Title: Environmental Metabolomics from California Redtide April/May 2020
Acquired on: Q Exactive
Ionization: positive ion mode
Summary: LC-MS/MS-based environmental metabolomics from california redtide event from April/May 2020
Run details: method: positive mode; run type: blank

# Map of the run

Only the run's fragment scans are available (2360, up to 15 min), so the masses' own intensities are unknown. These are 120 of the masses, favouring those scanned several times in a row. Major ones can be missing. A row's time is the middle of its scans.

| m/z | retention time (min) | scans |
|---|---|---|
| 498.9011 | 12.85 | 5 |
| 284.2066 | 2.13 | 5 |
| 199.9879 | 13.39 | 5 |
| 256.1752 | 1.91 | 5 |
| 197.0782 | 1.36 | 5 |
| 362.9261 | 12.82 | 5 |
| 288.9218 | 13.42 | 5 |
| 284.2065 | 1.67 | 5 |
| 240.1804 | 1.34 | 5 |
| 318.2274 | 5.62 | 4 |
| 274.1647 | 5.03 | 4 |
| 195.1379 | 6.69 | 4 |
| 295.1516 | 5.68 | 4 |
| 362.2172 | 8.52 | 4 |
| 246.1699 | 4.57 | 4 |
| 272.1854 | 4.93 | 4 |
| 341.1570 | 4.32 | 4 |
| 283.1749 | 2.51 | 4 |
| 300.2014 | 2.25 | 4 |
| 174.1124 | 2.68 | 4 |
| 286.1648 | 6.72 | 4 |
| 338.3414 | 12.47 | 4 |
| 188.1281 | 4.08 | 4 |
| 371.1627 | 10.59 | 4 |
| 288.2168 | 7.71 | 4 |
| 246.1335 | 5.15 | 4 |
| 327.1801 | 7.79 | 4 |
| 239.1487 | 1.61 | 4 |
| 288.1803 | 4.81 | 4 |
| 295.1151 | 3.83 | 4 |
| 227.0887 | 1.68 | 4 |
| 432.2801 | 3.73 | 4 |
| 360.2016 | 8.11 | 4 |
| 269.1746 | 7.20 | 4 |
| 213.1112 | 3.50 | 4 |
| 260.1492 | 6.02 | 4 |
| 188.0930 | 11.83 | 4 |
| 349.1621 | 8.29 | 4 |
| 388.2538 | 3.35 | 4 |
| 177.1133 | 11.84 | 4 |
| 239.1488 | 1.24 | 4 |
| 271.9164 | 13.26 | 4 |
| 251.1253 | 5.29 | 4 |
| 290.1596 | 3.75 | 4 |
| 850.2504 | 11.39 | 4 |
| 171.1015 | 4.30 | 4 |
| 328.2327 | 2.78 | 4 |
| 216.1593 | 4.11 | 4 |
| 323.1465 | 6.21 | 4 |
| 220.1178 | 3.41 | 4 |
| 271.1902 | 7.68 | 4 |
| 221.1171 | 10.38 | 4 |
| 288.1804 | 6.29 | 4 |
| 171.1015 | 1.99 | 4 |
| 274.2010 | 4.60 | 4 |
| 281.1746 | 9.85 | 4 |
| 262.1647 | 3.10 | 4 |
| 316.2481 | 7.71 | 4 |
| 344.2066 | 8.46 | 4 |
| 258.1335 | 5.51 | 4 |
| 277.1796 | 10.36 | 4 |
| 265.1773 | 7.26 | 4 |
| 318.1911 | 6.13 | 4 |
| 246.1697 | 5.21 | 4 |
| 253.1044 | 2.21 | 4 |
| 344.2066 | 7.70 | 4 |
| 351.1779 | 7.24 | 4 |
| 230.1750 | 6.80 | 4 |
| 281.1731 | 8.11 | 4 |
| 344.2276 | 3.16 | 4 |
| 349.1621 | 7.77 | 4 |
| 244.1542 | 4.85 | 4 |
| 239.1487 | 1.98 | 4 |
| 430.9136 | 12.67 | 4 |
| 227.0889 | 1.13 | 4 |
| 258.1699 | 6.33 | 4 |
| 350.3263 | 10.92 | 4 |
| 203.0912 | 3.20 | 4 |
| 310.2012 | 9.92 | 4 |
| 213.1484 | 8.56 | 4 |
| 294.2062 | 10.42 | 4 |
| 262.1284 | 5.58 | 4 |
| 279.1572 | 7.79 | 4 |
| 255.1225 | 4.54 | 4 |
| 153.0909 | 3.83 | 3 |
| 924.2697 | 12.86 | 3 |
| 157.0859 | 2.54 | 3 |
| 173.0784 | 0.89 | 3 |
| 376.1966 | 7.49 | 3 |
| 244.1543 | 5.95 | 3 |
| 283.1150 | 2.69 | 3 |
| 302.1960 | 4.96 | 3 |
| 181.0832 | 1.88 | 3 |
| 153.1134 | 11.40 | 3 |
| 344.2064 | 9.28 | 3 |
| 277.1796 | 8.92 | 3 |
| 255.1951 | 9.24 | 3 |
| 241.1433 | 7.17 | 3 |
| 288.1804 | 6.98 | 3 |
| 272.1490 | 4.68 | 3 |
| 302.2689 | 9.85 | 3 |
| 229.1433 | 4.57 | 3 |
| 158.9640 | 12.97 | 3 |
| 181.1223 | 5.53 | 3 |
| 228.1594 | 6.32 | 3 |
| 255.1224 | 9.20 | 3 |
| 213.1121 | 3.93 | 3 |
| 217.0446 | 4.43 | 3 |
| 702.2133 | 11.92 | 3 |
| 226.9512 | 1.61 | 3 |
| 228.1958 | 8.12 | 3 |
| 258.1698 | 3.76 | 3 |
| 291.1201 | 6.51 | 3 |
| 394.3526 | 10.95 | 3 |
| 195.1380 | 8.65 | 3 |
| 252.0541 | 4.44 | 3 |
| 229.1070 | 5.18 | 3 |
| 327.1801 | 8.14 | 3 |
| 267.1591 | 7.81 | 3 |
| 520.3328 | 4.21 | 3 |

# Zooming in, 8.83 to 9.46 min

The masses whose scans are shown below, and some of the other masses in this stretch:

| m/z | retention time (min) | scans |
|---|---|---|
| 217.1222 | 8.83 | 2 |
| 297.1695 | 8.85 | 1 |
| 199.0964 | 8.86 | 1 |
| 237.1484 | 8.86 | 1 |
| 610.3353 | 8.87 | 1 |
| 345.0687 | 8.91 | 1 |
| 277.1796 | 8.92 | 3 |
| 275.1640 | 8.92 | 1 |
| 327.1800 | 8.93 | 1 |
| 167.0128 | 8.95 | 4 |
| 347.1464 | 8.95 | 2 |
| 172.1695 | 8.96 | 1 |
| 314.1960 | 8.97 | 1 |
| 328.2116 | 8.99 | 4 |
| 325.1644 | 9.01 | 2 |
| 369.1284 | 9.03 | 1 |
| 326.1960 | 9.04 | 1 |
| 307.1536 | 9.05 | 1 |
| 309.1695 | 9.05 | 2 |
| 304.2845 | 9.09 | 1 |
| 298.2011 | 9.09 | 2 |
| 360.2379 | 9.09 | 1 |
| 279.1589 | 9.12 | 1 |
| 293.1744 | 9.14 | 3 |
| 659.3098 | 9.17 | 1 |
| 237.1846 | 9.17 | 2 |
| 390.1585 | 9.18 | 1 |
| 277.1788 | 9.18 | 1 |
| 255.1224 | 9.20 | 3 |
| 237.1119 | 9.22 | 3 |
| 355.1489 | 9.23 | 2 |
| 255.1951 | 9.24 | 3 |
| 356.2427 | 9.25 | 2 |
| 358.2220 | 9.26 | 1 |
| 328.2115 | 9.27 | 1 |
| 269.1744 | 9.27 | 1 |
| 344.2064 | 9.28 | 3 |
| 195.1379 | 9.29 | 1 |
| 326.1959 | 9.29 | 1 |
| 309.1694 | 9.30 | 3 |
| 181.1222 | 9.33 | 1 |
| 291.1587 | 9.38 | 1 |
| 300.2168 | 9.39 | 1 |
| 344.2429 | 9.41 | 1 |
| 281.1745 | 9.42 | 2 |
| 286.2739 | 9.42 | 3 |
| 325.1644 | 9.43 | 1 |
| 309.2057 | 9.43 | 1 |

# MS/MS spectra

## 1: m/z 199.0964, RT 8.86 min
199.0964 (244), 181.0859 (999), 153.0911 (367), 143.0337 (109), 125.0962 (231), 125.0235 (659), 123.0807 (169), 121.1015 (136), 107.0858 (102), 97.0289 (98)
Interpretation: Ion formula C10H15O4+; adduct and structure open.
Annotated peaks: 97.0289 C5H5O2+; 107.0858 C8H11+ (C2H4O4 lost); 125.0235 C6H5O3+ (C4H10O lost); 125.0962 C8H13O+ (C2H2O3 lost); 143.0337 C6H7O4+ (C4H8 lost); 153.0911 C9H13O2+ (CH2O2 lost); 181.0859 C10H13O3+ (H2O lost); 199.0964 C10H15O4+ precursor

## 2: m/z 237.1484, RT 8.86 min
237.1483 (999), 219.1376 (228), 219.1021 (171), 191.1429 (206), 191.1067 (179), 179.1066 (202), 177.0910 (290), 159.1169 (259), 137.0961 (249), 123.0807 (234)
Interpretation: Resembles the [M+H]+ spectrum of Eremofortin B (C=C(C)C1CC2(C)C(=CC1=O)C1OC1C(O)C2C, m/z 249.1485); the precursor differs by -C. Likely C14H20O3, observed as [M+H]+. Treat the relationship as a lead only.
Annotated peaks: 159.1169 C12H15+ (C2H6O3 lost); 177.0910 C11H13O2+ (C3H8O lost); 179.1066 C11H15O2+ (C3H6O lost); 191.1067 C12H15O2+ (C2H6O lost); 191.1429 C13H19O+ (CH2O2 lost); 237.1483 C14H21O3+ precursor

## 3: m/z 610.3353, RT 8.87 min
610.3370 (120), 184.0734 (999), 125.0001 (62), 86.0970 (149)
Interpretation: A weak lead: PS 22:1;O, C28H52NO11P, [M+H]+.
Annotated peaks: 86.0970 C5H12N+; 125.0001 C2H6O4P+; 184.0734 C5H15NO4P+; 610.3370 C28H53NO11P+ precursor

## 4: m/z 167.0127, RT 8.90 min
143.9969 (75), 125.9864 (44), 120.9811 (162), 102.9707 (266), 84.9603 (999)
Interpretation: Likely inorganic or metal-containing ion.

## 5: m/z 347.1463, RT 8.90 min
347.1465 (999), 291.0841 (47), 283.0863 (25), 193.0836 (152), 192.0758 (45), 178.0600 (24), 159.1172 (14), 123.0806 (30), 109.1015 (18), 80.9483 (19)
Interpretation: Likely formula C17H24O6 ([M+Na]+, ion C17H24NaO6+).
Annotated peaks: 109.1015 C8H13+; 159.1172 C12H15+; 193.0836 C9H14NaO3+; 291.0841 C13H16NaO6+ (C4H8 lost); 347.1465 C17H24NaO6+ precursor

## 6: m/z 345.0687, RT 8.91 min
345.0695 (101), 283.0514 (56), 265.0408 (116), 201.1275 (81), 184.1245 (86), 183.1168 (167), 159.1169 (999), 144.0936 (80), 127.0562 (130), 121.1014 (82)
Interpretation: Unknown.

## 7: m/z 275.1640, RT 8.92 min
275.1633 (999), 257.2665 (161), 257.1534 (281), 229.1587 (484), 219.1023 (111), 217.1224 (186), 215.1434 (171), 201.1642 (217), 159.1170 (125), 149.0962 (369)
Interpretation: Ion formula C17H23O3+; adduct and structure open.
Annotated peaks: 149.0962 C10H13O+; 159.1170 C12H15+; 201.1642 C15H21+ (C2H2O3 lost); 215.1434 C15H19O+ (C2H4O2 lost); 217.1224 C14H17O2+ (C3H6O lost); 219.1023 C13H15O3+ (C4H8 lost); 229.1587 C16H21O+ (CH2O2 lost); 275.1633 C17H23O3+ precursor

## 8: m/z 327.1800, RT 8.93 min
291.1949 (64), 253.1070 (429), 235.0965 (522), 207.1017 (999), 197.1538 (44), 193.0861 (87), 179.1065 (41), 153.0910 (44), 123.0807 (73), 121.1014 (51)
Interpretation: Likely formula C17H26O6 ([M+H]+, ion C17H27O6+).
Annotated peaks: 153.0910 C9H13O2+; 179.1065 C11H15O2+; 193.0861 C11H13O3+; 197.1538 C12H21O2+; 207.1017 C12H15O3+; 253.1070 C13H17O5+ (C4H10O lost)

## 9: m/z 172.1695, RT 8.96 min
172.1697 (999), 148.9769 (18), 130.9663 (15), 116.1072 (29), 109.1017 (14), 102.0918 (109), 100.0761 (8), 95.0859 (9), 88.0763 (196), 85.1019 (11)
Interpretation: Likely formula C10H21NO ([M+H]+, ion C10H22NO+).
Candidates for C10H21NO [M+H]+, with the chance of each: Decanamide, CCCCCCCCCC(N)=O: 12%; N,N-Dimethyloctanamide, CCCCCCCC(=O)N(C)C: 7%; something else: 81%
Annotated peaks: 85.1019 C6H13+ (C4H9NO lost); 88.0763 C4H10NO+ (C6H12 lost); 95.0859 C7H11+; 100.0761 C5H10NO+ (C5H12 lost); 102.0918 C5H12NO+ (C5H10 lost); 109.1017 C8H13+; 116.1072 C6H14NO+ (C4H8 lost); 172.1697 C10H22NO+ precursor

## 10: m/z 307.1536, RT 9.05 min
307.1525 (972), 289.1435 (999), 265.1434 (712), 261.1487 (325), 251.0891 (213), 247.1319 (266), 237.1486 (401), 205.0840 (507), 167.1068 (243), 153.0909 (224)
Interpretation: Losses from the precursor: H2O to 289.1435, C2H2O to 265.1434, CH2O2 to 261.1487.

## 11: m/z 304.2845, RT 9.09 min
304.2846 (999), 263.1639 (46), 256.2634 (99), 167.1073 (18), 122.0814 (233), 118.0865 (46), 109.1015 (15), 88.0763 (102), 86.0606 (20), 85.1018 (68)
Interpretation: Ion formula C17H38NO3+; adduct and structure open. Class: Organonitrogen compounds.
Annotated peaks: 85.1018 C6H13+; 86.0606 C4H8NO+; 88.0763 C4H10NO+; 109.1015 C8H13+; 118.0865 C5H12NO2+; 122.0814 C4H12NO3+; 256.2634 C16H34NO+ (CH4O2 lost); 304.2846 C17H38NO3+ precursor

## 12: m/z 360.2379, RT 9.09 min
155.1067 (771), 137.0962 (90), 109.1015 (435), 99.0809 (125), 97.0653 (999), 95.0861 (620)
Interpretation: Ion formula C18H34NO6+; adduct and structure open.
Annotated peaks: 95.0861 C7H11+; 97.0653 C6H9O+; 99.0809 C6H11O+; 109.1015 C8H13+; 155.1067 C9H15O2+

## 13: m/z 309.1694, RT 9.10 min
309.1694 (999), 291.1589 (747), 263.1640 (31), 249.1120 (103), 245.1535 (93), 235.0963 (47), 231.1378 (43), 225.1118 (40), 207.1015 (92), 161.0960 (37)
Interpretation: Likely formula C17H24O5 ([M+H]+, ion C17H25O5+).

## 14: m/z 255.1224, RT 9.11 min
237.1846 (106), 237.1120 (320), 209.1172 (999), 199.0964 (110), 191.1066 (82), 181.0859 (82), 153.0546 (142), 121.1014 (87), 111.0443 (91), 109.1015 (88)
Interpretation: Ion formula C13H19O5+; adduct and structure open.
Annotated peaks: 109.1015 C8H13+; 111.0443 C6H7O2+; 153.0546 C8H9O3+; 181.0859 C10H13O3+ (C3H6O2 lost); 191.1066 C12H15O2+ (CH2O2 + H2O lost); 199.0964 C10H15O4+ (C3H4O lost); 209.1172 C12H17O3+ (CH2O2 lost); 237.1120 C13H17O4+ (H2O lost)

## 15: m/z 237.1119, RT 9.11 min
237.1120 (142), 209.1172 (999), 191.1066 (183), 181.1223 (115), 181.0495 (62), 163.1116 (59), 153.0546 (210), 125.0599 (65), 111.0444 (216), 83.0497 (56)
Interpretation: Ion formula C13H17O4+; adduct and structure open.
Annotated peaks: 83.0497 C5H7O+; 111.0444 C6H7O2+; 125.0599 C7H9O2+; 153.0546 C8H9O3+ (C5H8O lost); 163.1116 C11H15O+ (C2H2O3 lost); 181.0495 C9H9O4+ (C4H8 lost); 181.1223 C11H17O2+ (C2O2 lost); 191.1066 C12H15O2+ (CH2O2 lost); 209.1172 C12H17O3+ (CO lost); 237.1120 C13H17O4+ precursor

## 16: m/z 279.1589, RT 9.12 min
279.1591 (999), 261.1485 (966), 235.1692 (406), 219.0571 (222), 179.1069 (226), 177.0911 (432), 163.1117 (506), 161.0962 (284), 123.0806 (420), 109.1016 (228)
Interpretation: Ion formula C16H23O4+; adduct and structure open.
Annotated peaks: 109.1016 C8H13+; 161.0962 C11H13O+; 163.1117 C11H15O+; 177.0911 C11H13O2+; 179.1069 C11H15O2+; 235.1692 C15H23O2+ (CO2 lost); 261.1485 C16H21O3+ (H2O lost); 279.1591 C16H23O4+ precursor

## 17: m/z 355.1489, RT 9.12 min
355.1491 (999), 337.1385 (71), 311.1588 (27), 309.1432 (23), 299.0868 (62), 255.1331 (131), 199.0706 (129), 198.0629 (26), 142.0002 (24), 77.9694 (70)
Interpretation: Losses from the precursor: H2O to 337.1385, C4H8 to 299.0868.

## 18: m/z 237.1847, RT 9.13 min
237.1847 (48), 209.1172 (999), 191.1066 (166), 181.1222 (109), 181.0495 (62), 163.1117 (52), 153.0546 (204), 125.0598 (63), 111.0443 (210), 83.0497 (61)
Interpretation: Likely formula C15H24O2 ([M+H]+, ion C15H25O2+). Some main peaks are unassigned, so the spectrum may be mixed.

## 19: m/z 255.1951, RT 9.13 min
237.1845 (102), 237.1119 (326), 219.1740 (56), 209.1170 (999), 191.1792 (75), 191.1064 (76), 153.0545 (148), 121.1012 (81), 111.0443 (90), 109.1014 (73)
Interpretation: Likely formula C15H26O3 ([M+H]+, ion C15H27O3+). Some main peaks are unassigned, so the spectrum may be mixed.

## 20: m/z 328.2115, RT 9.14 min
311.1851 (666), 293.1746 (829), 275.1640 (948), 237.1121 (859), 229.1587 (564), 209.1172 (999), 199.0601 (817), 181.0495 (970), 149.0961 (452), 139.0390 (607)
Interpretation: Ion formula probably C17H30NO5+. This ion alone may not settle the call.
Annotated peaks: 139.0390 C7H7O3+; 149.0961 C10H13O+; 199.0601 C9H11O5+; 209.1172 C12H17O3+; 229.1587 C16H21O+; 293.1746 C17H25O4+ (H2O + NH3 lost)

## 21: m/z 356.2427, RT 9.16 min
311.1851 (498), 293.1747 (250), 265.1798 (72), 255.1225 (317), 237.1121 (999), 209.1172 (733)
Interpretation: Likely formula C19H30O5 ([M+NH4]+, ion C19H34NO5+).

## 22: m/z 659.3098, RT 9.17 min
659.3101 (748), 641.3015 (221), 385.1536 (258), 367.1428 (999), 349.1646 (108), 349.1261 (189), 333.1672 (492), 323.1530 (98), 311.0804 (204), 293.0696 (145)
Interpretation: Losses from the precursor: H2O to 641.3015. Ranked ion formulas (unconfirmed): C32H51O12S+, score 0.43.

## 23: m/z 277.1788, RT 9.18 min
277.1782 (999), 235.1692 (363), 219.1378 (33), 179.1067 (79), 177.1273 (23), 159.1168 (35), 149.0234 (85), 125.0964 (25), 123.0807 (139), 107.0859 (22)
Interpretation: Losses from the precursor: C2H2O to 235.1692. Ranked ion formulas (unconfirmed): C17H25O3+, score 0.82. Assuming C17H25O3+: fragment formulas: 235.1692 C15H23O2+, 219.1378 C14H19O2+, 179.1067 C11H15O2+, 177.1273 C12H17O+, 159.1168 C12H15+, 149.0234 C8H5O3+, 125.0964 C8H13O+, 107.0859 C8H11+.

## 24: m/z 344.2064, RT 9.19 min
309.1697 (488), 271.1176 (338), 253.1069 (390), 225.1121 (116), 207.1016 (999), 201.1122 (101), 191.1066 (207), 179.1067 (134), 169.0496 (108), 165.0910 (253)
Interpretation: Ion formula C17H30NO6+; adduct and structure open. This scan alone may not settle the call. Some main peaks are unassigned, so the spectrum may be mixed.

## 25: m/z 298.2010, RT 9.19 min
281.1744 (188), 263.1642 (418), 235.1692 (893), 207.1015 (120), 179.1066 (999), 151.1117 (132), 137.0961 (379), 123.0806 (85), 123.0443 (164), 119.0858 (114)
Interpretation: Ion formula C16H28NO4+; adduct and structure open.
Annotated peaks: 119.0858 C9H11+; 123.0443 C7H7O2+; 151.1117 C10H15O+; 179.1066 C11H15O2+; 235.1692 C15H23O2+ (CH5NO2 lost); 263.1642 C16H23O3+ (H2O + NH3 lost)

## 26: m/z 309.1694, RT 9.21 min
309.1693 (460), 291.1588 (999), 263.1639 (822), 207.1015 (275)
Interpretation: Likely formula C17H24O5 ([M+H]+, ion C17H25O5+).

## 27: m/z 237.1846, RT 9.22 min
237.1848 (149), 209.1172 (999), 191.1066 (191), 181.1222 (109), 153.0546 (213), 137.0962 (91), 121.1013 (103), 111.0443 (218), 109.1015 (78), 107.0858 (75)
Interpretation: Comes out with scan 19, and the two masses fit one molecule, C15H26O3, as [M+H]+ there and [M+H-H2O]+ here. So this ion is probably C15H25O2+.

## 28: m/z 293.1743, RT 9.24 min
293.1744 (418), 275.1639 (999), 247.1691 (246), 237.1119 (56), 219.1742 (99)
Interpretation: Likely formula C17H24O4 ([M+H]+, ion C17H25O4+).

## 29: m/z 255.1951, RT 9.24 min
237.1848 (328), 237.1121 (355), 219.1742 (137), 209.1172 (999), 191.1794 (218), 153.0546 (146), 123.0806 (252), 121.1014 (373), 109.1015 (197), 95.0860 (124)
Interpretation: Ion formula C15H27O3+; adduct and structure open.
Annotated peaks: 95.0860 C7H11+; 109.1015 C8H13+; 191.1794 C14H23+ (CH2O2 + H2O lost); 219.1742 C15H23O+ (2 H2O lost); 237.1848 C15H25O2+ (H2O lost)

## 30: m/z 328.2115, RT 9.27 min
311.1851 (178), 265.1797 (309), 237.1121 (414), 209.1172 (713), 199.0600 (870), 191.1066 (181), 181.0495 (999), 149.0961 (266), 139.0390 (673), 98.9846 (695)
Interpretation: Likely formula C17H26O5 ([M+NH4]+, ion C17H30NO5+).
Annotated peaks: 139.0390 C7H7O3+; 149.0961 C10H13O+; 199.0600 C9H11O5+; 209.1172 C12H17O3+; 265.1797 C16H25O3+ (CH5NO2 lost)

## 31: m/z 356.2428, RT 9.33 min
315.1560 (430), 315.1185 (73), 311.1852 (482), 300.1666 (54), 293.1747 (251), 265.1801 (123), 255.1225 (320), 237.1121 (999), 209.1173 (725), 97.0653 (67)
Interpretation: Likely formula C19H30O5 ([M+NH4]+, ion C19H34NO5+).
Annotated peaks: 97.0653 C6H9O+; 209.1173 C12H17O3+; 255.1225 C13H19O5+; 265.1801 C16H25O3+ (C3H9NO2 lost); 293.1747 C17H25O4+; 311.1852 C17H27O5+ (C2H7N lost)

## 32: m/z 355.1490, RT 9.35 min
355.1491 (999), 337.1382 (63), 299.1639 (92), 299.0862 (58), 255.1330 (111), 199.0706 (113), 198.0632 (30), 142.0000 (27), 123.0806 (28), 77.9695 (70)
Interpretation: No confident match or formula.

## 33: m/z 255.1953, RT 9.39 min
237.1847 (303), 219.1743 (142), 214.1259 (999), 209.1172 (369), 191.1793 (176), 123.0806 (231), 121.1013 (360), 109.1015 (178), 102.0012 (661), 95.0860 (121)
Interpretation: Ion formula C15H27O3+; adduct and structure open. Some main peaks are unassigned, so the spectrum may be mixed.

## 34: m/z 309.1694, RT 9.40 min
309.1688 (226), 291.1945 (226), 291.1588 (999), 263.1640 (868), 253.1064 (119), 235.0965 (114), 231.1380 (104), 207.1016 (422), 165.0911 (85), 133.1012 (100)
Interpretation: Likely formula C17H24O5 ([M+H]+, ion C17H25O5+).
Annotated peaks: 133.1012 C10H13+; 165.0911 C10H13O2+; 207.1016 C12H15O3+; 231.1380 C15H19O2+ (C2H6O3 lost); 235.0965 C13H15O4+ (C4H10O lost); 263.1640 C16H23O3+ (CH2O2 lost); 309.1688 C17H25O5+ precursor

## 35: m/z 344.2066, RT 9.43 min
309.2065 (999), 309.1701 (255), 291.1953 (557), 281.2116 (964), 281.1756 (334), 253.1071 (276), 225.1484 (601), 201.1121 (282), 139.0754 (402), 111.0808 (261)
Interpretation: Likely formula C17H26O6 ([M+NH4]+, ion C17H30NO6+).
Annotated peaks: 111.0808 C7H11O+; 139.0754 C8H11O2+; 201.1121 C10H17O4+; 225.1484 C13H21O3+; 281.1756 C16H25O4+ (CH5NO2 lost); 309.1701 C17H25O5+ (H2O + NH3 lost)

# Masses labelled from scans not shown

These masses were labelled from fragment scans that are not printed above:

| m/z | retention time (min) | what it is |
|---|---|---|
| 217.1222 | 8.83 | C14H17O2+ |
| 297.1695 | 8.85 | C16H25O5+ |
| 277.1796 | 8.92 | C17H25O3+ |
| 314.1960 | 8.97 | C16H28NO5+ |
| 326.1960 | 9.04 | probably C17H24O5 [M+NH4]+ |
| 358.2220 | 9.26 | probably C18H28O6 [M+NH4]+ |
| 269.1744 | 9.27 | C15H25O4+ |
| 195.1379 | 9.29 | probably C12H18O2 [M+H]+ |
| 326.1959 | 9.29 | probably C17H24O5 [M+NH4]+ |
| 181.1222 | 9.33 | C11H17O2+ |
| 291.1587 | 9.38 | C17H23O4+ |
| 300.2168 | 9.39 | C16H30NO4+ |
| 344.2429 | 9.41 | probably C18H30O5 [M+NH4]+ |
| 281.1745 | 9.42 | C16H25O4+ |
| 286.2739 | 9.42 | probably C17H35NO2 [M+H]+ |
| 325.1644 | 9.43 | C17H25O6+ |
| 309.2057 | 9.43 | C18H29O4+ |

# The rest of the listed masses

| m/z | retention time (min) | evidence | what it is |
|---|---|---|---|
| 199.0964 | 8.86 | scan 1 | C10H15O4+ |
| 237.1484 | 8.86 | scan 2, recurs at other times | probably C14H20O3 [M+H]+ (perhaps background, or a peak's tail) |
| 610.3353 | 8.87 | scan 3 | tentatively PS 22:1;O, C28H52NO11P [M+H]+ |
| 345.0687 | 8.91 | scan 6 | no label |
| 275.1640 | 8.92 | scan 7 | C17H23O3+ |
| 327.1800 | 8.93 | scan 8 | probably C17H26O6 [M+H]+ |
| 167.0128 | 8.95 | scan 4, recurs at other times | probably an inorganic or metal-containing ion (perhaps background, or a peak's tail) |
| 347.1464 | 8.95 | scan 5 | probably C17H24O6 [M+Na]+ |
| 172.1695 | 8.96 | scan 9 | probably C10H21NO [M+H]+ |
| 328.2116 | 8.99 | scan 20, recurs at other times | tentatively C17H30NO5+ (perhaps background, or a peak's tail) |
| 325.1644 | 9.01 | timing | probably [M+H]+ of the molecule that gives 347.1464 (C17H24O6) |
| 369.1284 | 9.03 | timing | probably [M+2Na-H]+ of the molecule that gives 347.1464 (C17H24O6) |
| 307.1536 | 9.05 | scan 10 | no label |
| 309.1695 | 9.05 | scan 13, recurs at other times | probably C17H24O5 [M+H]+ (perhaps background, or a peak's tail) |
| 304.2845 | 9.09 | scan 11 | C17H38NO3+ |
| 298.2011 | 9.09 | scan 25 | C16H28NO4+ |
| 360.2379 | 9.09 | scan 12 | C18H34NO6+ |
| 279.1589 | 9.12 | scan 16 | C16H23O4+ |
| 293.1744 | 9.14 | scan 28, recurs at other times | probably C17H24O4 [M+H]+ (perhaps background, or a peak's tail) |
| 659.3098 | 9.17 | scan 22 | no label |
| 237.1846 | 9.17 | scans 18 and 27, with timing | probably [M+H-H2O]+ of the molecule that gives 255.1951 (C15H26O3) |
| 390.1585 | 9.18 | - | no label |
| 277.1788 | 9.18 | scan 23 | no label |
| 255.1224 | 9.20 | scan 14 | C13H19O5+ |
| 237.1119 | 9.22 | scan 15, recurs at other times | C13H17O4+ (perhaps background, or a peak's tail) |
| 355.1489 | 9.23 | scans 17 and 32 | no label |
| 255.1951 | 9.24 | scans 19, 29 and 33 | probably C15H26O3 [M+H]+ (the spectrum may be mixed) |
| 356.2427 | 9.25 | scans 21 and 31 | probably C19H30O5 [M+NH4]+ |
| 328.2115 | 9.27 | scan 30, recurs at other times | probably C17H26O5 [M+NH4]+ (perhaps background, or a peak's tail) |
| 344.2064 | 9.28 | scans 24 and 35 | probably C17H26O6 [M+NH4]+ |
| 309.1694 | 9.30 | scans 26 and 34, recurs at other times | probably C17H24O5 [M+H]+ (perhaps background, or a peak's tail) |

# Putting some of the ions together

- At 8.95 min, 3 masses probably come from one molecule, C17H24O6: 347.1464 [M+Na]+, 325.1644 [M+H]+ and 369.1284 [M+2Na-H]+.
- At 9.24 min, 2 masses probably come from one molecule, C15H26O3: 255.1951 [M+H]+ and 237.1846 [M+H-H2O]+.